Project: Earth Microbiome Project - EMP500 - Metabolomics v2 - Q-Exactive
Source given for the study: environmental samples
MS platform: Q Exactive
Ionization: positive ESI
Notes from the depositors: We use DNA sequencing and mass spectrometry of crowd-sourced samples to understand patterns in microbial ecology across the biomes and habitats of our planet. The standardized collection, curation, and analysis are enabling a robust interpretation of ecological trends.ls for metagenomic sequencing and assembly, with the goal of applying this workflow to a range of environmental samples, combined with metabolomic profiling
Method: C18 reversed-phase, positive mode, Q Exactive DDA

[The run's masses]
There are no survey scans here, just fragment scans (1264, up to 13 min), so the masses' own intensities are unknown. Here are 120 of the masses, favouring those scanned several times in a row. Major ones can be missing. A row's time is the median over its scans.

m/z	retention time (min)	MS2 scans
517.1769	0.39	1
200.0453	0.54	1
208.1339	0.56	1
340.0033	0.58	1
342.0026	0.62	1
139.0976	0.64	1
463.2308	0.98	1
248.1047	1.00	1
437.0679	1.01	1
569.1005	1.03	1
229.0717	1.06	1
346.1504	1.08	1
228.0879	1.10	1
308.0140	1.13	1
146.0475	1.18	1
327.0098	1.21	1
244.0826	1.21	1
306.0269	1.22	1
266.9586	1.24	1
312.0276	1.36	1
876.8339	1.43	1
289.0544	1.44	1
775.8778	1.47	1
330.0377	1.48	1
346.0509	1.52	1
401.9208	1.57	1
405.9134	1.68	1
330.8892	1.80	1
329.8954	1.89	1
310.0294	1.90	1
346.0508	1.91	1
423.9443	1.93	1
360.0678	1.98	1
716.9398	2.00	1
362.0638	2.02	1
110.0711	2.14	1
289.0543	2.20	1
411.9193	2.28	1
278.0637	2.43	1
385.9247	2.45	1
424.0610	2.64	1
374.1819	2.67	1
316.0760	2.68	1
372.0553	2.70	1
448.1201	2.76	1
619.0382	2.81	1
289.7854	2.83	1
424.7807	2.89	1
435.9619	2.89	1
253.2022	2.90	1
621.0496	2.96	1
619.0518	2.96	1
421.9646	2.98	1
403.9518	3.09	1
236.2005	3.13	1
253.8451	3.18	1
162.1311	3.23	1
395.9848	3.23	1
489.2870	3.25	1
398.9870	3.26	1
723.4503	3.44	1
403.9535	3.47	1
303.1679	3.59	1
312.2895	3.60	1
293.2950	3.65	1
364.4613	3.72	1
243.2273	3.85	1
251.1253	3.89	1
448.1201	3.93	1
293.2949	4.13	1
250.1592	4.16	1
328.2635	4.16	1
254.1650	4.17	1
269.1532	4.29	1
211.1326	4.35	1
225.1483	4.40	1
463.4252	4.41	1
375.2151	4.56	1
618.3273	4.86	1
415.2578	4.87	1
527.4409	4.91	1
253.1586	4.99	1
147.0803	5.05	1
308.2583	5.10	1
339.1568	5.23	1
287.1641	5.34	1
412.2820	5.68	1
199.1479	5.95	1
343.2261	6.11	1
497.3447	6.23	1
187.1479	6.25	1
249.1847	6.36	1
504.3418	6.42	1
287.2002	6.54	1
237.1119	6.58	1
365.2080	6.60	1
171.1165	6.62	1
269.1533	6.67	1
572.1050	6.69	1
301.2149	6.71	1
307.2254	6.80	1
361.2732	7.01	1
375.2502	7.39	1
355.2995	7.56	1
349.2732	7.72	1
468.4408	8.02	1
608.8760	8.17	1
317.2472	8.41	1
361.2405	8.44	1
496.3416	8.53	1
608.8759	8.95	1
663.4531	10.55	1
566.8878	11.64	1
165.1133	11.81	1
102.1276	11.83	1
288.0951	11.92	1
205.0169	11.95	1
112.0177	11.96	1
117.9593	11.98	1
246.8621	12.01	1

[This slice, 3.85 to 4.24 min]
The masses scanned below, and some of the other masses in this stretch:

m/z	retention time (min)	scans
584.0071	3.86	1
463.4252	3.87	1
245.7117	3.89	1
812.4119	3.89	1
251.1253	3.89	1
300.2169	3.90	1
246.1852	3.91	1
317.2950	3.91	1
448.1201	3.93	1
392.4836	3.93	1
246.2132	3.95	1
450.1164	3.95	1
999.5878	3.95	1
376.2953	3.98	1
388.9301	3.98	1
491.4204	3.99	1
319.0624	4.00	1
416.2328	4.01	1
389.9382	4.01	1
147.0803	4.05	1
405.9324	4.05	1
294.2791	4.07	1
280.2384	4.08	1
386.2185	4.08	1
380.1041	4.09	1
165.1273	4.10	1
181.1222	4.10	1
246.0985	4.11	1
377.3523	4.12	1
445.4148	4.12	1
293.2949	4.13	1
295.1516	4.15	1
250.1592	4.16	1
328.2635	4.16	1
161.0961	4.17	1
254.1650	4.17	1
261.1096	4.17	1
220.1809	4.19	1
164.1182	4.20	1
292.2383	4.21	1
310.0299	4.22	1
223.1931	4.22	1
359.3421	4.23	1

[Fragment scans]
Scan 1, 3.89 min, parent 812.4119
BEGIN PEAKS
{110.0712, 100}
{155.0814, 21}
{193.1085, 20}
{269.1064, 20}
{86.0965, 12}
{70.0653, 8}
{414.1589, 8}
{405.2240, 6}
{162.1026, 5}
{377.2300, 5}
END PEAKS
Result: By mass alone: 162.1026 C9H12N3+, 155.0814 C7H11N2O2+, 110.0712 C5H8N3+, 86.0965 C5H12N+, 70.0653 C4H8N+. Commonly read as 110.0712 (histidine immonium), though other structures fit. No formula scored well. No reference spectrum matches.

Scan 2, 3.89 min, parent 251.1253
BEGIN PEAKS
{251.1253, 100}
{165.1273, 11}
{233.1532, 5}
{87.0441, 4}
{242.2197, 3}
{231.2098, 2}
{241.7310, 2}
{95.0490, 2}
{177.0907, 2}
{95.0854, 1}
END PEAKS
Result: The ion is C12H20NaO4+. This ion alone may not settle the call.
Fragment ions: 87.0441 C4H7O2+ loss of C8H13NaO2; 95.0490 C6H7O+ loss of C6H13NaO3; 95.0854 C7H11+ loss of C5H9NaO4; 165.1273 C11H17O+ loss of CH3NaO3; 177.0907 C11H13O2+; 251.1253 C12H20NaO4+ precursor

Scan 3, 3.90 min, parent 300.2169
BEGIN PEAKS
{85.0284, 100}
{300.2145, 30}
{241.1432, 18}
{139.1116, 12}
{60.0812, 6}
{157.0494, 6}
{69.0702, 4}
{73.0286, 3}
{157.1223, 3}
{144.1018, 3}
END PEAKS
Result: Fragments are those of a acylcarnitine. Mass fits CAR 9:1, C16H29NO4, as [M+H]+.
Fragment ions: 60.0812 C3H10N+; 85.0284 C4H5O2+; 139.1116 C9H15O+ loss of C7H15NO3; 157.0494 C7H9O4+ loss of C9H21N; 241.1432 C13H21O4+ loss of C3H9N; 300.2145 C16H30NO4+ precursor

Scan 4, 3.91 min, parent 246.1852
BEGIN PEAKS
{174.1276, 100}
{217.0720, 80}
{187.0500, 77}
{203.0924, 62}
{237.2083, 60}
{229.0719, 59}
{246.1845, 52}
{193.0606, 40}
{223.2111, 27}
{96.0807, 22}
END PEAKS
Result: By mass alone: 174.1276 C12H16N+, 96.0807 C6H10N+. No formula scored well. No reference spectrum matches.

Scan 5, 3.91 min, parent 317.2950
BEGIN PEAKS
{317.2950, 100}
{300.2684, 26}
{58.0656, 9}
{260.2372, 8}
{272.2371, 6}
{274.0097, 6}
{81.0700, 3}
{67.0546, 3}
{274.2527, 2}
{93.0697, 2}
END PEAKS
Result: Ion C21H37N2+, likely [M+H]+ of C21H36N2; structure open.
Fragment ions: 58.0656 C3H8N+; 67.0546 C5H7+; 81.0700 C6H9+; 93.0697 C7H9+; 260.2372 C18H30N+ loss of C3H7N; 272.2371 C19H30N+ loss of C2H7N; 274.2527 C19H32N+ loss of C2H5N; 300.2684 C21H34N+ loss of NH3; 317.2950 C21H37N2+ precursor

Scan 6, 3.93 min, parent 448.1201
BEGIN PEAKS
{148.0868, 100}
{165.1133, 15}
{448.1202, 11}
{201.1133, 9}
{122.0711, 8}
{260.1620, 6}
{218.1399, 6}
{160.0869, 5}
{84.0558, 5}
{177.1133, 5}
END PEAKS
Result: Ion C17H23BrN9O+, likely [M+H]+ of C17H22BrN9O; structure open.
Possible structures for C17H22BrN9O [M+H]+ (probability): NCC1C(CNC(=O)c2cc(Br)c[nH]2)C(c2cnc(N)[nH]2)C1c1cnc(N)[nH]1 (in silico) 11%; NCC1C(c2cnc(N)[nH]2)C(CNC(=O)c2cc(Br)c[nH]2)C1c1cnc(N)[nH]1 (in silico) 3%; none of these 86%
Fragment ions: 84.0558 C3H6N3+; 122.0711 C6H8N3+; 148.0868 C8H10N3+; 160.0869 C9H10N3+; 165.1133 C8H13N4+; 201.1133 C11H13N4+; 218.1399 C11H16N5+; 260.1620 C12H18N7+ loss of C5H5BrN2O; 448.1202 C17H23BrN9O+ precursor

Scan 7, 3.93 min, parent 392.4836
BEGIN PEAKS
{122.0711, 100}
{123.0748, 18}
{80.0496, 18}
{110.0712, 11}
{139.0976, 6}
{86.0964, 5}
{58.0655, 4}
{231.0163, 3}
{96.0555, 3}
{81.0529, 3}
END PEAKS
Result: By mass alone: 139.0976 C6H11N4+, 122.0711 C6H8N3+, 110.0712 C5H8N3+, 86.0964 C5H12N+, 80.0496 C5H6N+. No formula scored well. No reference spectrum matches.

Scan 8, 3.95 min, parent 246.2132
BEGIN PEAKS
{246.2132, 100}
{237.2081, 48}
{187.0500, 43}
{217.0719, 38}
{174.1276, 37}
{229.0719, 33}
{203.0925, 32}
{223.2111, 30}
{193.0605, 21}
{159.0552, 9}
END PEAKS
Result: No formula scored well. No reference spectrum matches.

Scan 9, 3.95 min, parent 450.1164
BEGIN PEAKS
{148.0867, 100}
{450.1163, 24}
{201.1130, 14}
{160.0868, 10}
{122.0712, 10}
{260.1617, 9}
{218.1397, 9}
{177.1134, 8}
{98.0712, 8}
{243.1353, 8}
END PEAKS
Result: By mass alone: 160.0868 C9H10N3+, 148.0867 C8H10N3+, 122.0712 C6H8N3+, 98.0712 C4H8N3+. No formula scored well. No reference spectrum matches.

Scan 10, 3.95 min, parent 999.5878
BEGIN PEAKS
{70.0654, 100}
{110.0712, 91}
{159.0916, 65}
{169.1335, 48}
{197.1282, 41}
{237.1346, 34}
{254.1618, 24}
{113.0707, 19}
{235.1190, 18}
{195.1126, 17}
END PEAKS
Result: Best ion formula, uncertain: C52H80N8NaO10+. This ion alone may not settle the call.
Fragment ions: 70.0654 C4H8N+; 110.0712 C5H8N3+; 113.0707 C5H9N2O+; 159.0916 C10H11N2+; 169.1335 C9H17N2O+; 195.1126 C10H15N2O2+; 197.1282 C10H17N2O2+; 235.1190 C11H15N4O2+; 237.1346 C11H17N4O2+

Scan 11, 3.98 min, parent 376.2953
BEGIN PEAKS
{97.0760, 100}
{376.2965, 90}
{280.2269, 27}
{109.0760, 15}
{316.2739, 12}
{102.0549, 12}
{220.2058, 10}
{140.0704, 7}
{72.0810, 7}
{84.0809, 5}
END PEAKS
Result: Best ion formula, uncertain: C22H38N3O2+.
Fragment ions: 72.0810 C4H10N+; 84.0809 C5H10N+; 97.0760 C5H9N2+; 102.0549 C4H8NO2+; 109.0760 C6H9N2+; 140.0704 C7H10NO2+; 220.2058 C15H26N+ loss of C7H12N2O2; 280.2269 C17H30NO2+ loss of C5H8N2; 316.2739 C20H34N3+ loss of C2H4O2; 376.2965 C22H38N3O2+ precursor

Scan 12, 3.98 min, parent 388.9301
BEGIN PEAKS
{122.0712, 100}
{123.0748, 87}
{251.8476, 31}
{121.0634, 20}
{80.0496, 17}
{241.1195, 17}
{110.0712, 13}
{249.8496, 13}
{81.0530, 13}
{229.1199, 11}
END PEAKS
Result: By mass alone: 122.0712 C6H8N3+, 110.0712 C5H8N3+, 80.0496 C5H6N+. No formula scored well. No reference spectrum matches.

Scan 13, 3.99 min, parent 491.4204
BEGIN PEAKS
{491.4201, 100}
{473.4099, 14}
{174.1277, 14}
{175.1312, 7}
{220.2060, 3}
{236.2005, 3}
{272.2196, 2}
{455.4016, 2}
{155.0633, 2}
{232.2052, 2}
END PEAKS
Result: Best ion formula, uncertain: C30H55N2O3+.
Fragment ions: 174.1277 C12H16N+; 220.2060 C15H26N+; 232.2052 C16H26N+; 236.2005 C15H26NO+; 473.4099 C30H53N2O2+ loss of H2O; 491.4201 C30H55N2O3+ precursor

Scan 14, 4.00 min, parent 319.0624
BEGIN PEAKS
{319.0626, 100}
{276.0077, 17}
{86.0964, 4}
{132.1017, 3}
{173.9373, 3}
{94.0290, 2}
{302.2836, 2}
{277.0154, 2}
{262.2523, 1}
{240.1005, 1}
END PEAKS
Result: By mass alone: 94.0290 C5H4NO+, 86.0964 C5H12N+. Commonly read as 86.0964 (leucine or isoleucine immonium), though other structures fit. Tentative formulas, best first: C19H12ClN2O+, score 0.14. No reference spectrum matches.

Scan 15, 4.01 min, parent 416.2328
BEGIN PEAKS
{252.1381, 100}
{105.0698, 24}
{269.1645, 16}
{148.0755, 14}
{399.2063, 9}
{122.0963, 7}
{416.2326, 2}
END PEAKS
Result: Ion C26H30N3O2+, likely [M+H]+ of C26H29N3O2; structure open. Likely class: Benzene and substituted derivatives.
Possible structures for C26H29N3O2 [M+H]+ (probability): Molleurea A, O=C(NCCc1ccccc1)NCCc1ccccc1C(=O)NCCc1ccccc1 46%; NCCc1ccccc1C(=O)NCCc1ccccc1C(=O)NCCc1ccccc1 (in silico) 3%; NCc1ccccc1CC(=O)NCCc1ccccc1C(=O)NCCc1ccccc1 (in silico) 3%; none of these 48%
Fragment ions: 105.0698 C8H9+; 122.0963 C8H12N+; 148.0755 C9H10NO+; 252.1381 C17H18NO+ loss of C9H12N2O; 269.1645 C17H21N2O+ loss of C9H9NO; 399.2063 C26H27N2O2+ loss of NH3; 416.2326 C26H30N3O2+ precursor

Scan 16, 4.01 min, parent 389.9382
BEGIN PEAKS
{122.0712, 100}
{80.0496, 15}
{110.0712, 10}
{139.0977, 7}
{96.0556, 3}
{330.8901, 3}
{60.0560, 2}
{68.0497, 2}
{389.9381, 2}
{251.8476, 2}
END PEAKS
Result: By mass alone: 139.0977 C6H11N4+, 122.0712 C6H8N3+, 110.0712 C5H8N3+, 80.0496 C5H6N+. Tentative formulas, best first: C11H9BrN3O6S+, score 0.08. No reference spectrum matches.

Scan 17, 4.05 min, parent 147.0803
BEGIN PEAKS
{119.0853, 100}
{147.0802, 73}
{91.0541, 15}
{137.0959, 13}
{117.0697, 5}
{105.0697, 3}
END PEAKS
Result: The ion is C10H11O+. Likely class: Benzene and substituted derivatives.
Fragment ions: 91.0541 C7H7+ loss of C3H4O; 117.0697 C9H9+ loss of CH2O; 119.0853 C9H11+ loss of CO; 147.0802 C10H11O+ precursor

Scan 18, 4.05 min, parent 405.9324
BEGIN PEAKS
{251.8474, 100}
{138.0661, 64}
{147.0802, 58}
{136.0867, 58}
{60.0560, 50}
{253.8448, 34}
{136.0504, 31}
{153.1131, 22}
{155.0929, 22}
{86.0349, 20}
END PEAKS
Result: By mass alone: 155.0929 C6H11N4O+, 153.1131 C7H13N4+, 138.0661 C6H8N3O+, 136.0867 C7H10N3+. No formula scored well. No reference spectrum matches.

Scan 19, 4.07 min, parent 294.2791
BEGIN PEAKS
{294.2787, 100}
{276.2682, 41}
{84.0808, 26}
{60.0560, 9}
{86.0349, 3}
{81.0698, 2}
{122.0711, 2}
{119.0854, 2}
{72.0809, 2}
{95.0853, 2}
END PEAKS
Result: Ion C19H36NO+, likely [M+H]+ of C19H35NO; structure open.
Possible structures for C19H35NO [M+H]+ (probability): CCC(O)C(C)CCC(C)C=C1CC(C)C2CCCN2C1 13%; none of these 87%
Fragment ions: 72.0809 C4H10N+; 81.0698 C6H9+; 84.0808 C5H10N+; 119.0854 C9H11+; 276.2682 C19H34N+ loss of H2O; 294.2787 C19H36NO+ precursor

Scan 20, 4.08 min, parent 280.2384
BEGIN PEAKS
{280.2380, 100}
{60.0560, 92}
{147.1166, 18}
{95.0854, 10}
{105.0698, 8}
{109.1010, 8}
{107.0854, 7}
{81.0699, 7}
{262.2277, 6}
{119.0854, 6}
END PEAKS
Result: Tentative formulas, best first: C16H30N3O+, score 0.89. The first would be C16H29N3O as [M+H]+. If C16H30N3O+: fragments: 262.2277 C16H28N3+, 147.1166 C11H15+, 119.0854 C9H11+, 109.1010 C8H13+, 107.0854 C8H11+, 105.0698 C8H9+, 95.0854 C7H11+, 81.0699 C6H9+. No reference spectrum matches.

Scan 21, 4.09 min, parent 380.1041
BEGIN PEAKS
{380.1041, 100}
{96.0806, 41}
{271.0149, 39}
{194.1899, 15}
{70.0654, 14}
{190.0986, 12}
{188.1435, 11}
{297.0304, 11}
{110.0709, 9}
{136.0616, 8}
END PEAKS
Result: By mass alone: 136.0616 C5H6N5+, 110.0709 C5H8N3+, 96.0806 C6H10N+, 70.0654 C4H8N+. Commonly read as 136.0616 (protonated adenine), 110.0709 (histidine immonium), 70.0654 (proline immonium), though other structures fit. No formula scored well. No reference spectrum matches.

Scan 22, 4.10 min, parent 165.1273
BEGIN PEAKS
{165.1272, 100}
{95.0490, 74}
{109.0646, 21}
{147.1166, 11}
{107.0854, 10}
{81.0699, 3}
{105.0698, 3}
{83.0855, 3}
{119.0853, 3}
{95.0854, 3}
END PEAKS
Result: The ion is C11H17O+.
Fragment ions: 81.0699 C6H9+ loss of C5H8O; 83.0855 C6H11+ loss of C5H6O; 95.0490 C6H7O+ loss of C5H10; 105.0698 C8H9+ loss of C3H8O; 107.0854 C8H11+ loss of C3H6O; 109.0646 C7H9O+ loss of C4H8; 147.1166 C11H15+ loss of H2O; 165.1272 C11H17O+ precursor

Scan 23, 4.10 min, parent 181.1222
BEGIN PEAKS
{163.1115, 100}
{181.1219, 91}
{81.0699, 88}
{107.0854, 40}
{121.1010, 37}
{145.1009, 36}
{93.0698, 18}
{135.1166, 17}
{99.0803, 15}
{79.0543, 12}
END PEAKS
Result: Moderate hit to Dihydroactinidiolide, CC1(C)CCCC2(C)OC(=O)C=C12; C11H16O2 as [M+H]+. The formula is firmer than the structure. Class: Benzofurans.
Fragment ions: 79.0543 C6H7+ loss of C5H10O2; 81.0699 C6H9+ loss of C5H8O2; 93.0698 C7H9+ loss of C4H8O2; 107.0854 C8H11+ loss of C3H6O2; 121.1010 C9H13+ loss of C2H4O2; 135.1166 C10H15+ loss of CH2O2; 145.1009 C11H13+ loss of 2 H2O; 163.1115 C11H15O+ loss of H2O; 181.1219 C11H17O2+ precursor

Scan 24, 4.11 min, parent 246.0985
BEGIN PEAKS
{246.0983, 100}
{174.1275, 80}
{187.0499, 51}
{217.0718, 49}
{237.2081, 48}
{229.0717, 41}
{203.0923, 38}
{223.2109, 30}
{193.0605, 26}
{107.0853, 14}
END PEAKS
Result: Ion C11H12N5O2+, likely [M+H]+ of C11H11N5O2; structure open.
Possible structures for C11H11N5O2 [M+H]+ (probability): N=C1NC(=O)C(=C2CCNC(=O)c3[nH]ccc32)N1 23%; NC1=NC(=C2CNC(=O)c3[nH]ccc3C2)C(=O)N1 4%; none of these 73%
Fragment ions: 107.0853 C8H11+ loss of C3HN5O2; 187.0499 C10H7N2O2+ loss of CH5N3; 203.0923 C10H11N4O+ loss of HNCO; 217.0718 C10H9N4O2+ loss of CH3N; 229.0717 C11H9N4O2+ loss of NH3; 246.0983 C11H12N5O2+ precursor

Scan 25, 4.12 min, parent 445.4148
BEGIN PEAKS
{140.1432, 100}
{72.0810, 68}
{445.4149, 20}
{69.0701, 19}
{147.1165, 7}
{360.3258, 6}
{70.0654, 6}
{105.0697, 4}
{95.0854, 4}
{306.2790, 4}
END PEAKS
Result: Ion C29H53N2O+, likely [M+H]+ of C29H52N2O; structure open.
Possible structures for C29H52N2O [M+H]+ (probability): CC(C)=CCNCCCCN(CC=C(C)C)CC1C(C)=CCC2C(C)(C)C(O)CCC12C 54%; none of these 46%
Fragment ions: 69.0701 C5H9+; 70.0654 C4H8N+; 72.0810 C4H10N+; 105.0697 C8H9+; 140.1432 C9H18N+; 147.1165 C11H15+; 360.3258 C24H42NO+ loss of C5H11N; 445.4149 C29H53N2O+ precursor

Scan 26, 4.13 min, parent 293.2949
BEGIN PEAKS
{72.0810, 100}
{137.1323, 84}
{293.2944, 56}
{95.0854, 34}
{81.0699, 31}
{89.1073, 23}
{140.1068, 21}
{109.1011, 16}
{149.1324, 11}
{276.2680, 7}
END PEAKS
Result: Ion C19H37N2+, likely [M+H]+ of C19H36N2; structure open.
Possible structures for C19H36N2 [M+H]+ (probability): CC(C)=CCCC(C)=CCCC(C)=CCNCCCCN 47%; none of these 53%
Fragment ions: 72.0810 C4H10N+; 81.0699 C6H9+; 89.1073 C4H13N2+; 95.0854 C7H11+ loss of C12H26N2; 109.1011 C8H13+ loss of C11H24N2; 137.1323 C10H17+ loss of C9H20N2; 149.1324 C11H17+ loss of C8H20N2; 276.2680 C19H34N+ loss of NH3; 293.2944 C19H37N2+ precursor

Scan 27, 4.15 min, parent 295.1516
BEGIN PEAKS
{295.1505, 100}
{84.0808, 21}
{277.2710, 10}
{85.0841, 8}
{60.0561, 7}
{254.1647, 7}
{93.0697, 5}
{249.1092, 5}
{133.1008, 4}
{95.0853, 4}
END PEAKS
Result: Neutral losses: C2H6O to 249.1092. By mass alone: 133.1008 C10H13+, 95.0853 C7H11+, 93.0697 C7H9+, 84.0808 C5H10N+. Commonly read as 84.0808 (lysine or pipecolate immonium), though other structures fit. No formula scored well. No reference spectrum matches.

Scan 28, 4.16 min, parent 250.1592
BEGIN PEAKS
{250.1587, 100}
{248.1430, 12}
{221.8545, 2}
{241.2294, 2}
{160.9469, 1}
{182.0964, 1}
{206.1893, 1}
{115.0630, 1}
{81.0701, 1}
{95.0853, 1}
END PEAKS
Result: Best ion formula, uncertain: C18H20N+. A better scan would help confirm this.

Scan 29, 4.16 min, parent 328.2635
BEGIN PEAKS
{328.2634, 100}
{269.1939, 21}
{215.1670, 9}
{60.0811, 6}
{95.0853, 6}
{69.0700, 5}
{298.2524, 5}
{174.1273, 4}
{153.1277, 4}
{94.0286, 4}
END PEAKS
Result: Neutral losses: CH2O to 298.2524. By mass alone: 174.1273 C12H16N+, 153.1277 C10H17O+, 95.0853 C7H11+, 94.0286 C5H4NO+, 69.0700 C5H9+, 60.0811 C3H10N+. No formula scored well. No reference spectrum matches.

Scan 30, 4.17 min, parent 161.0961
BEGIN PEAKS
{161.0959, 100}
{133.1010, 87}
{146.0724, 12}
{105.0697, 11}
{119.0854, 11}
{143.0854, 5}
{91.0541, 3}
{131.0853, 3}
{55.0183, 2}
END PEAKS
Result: The ion is C11H13O+.
Fragment ions: 105.0697 C8H9+ loss of C3H4O; 119.0854 C9H11+ loss of C2H2O; 133.1010 C10H13+ loss of CO; 143.0854 C11H11+ loss of H2O; 146.0724 C10H10O+•; 161.0959 C11H13O+ precursor

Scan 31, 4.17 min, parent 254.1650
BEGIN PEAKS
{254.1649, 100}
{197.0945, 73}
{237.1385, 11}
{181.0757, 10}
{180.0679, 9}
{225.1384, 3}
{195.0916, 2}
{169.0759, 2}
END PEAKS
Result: The ion is C16H20N3+.
Fragment ions: 180.0679 C12H8N2+•; 181.0757 C12H9N2+ loss of C4H11N; 197.0945 C12H11N3+•; 225.1384 C15H17N2+ loss of CH3N; 237.1385 C16H17N2+ loss of NH3; 254.1649 C16H20N3+ precursor

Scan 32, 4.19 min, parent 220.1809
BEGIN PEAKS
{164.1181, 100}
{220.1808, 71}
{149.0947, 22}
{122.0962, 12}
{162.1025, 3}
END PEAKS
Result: The ion is C13H22N3+.
Fragment ions: 122.0962 C8H12N+ loss of C5H10N2; 149.0947 C8H11N3+•; 164.1181 C9H14N3+ loss of C4H8; 220.1808 C13H22N3+ precursor

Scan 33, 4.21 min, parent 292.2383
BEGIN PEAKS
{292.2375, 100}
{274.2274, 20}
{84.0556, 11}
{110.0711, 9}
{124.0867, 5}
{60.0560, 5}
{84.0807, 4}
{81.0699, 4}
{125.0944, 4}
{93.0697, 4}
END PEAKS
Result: Best ion formula, uncertain: C17H30N3O+. A better scan would help confirm this.
Fragment ions: 81.0699 C6H9+; 84.0556 C3H6N3+; 84.0807 C5H10N+; 93.0697 C7H9+ loss of C10H21N3O; 110.0711 C5H8N3+ loss of C12H22O; 124.0867 C6H10N3+ loss of C11H20O; 274.2274 C17H28N3+ loss of H2O; 292.2375 C17H30N3O+ precursor

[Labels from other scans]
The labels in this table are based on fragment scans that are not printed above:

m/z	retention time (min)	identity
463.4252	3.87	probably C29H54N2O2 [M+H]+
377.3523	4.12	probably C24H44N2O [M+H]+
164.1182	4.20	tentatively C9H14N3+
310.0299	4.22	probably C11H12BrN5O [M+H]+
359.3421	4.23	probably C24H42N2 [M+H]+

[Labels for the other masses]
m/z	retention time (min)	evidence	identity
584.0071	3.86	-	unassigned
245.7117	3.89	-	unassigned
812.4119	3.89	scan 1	unassigned
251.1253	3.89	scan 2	probably C12H20NaO4+
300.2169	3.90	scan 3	CAR 9:1, C16H29NO4 [M+H]+
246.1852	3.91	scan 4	unassigned
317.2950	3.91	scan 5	probably C21H36N2 [M+H]+
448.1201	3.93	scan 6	probably C17H22BrN9O [M+H]+
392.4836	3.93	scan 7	unassigned
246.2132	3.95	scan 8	unassigned
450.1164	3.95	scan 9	unassigned
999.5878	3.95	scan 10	tentatively C52H80N8NaO10+
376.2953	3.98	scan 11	tentatively C22H38N3O2+
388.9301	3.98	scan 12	unassigned
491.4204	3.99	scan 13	tentatively C30H55N2O3+
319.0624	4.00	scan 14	unassigned
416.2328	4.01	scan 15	probably C26H29N3O2 [M+H]+
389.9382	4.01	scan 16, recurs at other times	unassigned (perhaps background, or a peak's tail)
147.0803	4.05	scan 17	C10H11O+
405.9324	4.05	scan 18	unassigned
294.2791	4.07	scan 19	probably C19H35NO [M+H]+
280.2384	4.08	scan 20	unassigned
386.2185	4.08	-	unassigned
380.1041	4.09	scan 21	unassigned
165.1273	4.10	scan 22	C11H17O+
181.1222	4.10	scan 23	tentatively Dihydroactinidiolide or an isomer, C11H16O2 [M+H]+
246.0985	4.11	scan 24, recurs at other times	probably C11H11N5O2 [M+H]+ (perhaps background, or a peak's tail)
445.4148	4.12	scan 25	probably C29H52N2O [M+H]+
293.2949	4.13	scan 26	probably C19H36N2 [M+H]+
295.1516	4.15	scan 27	unassigned
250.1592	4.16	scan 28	tentatively C18H20N+
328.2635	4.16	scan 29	unassigned
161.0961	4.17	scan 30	C11H13O+
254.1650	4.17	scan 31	C16H20N3+
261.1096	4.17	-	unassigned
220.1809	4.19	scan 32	C13H22N3+
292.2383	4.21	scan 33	tentatively C17H30N3O+
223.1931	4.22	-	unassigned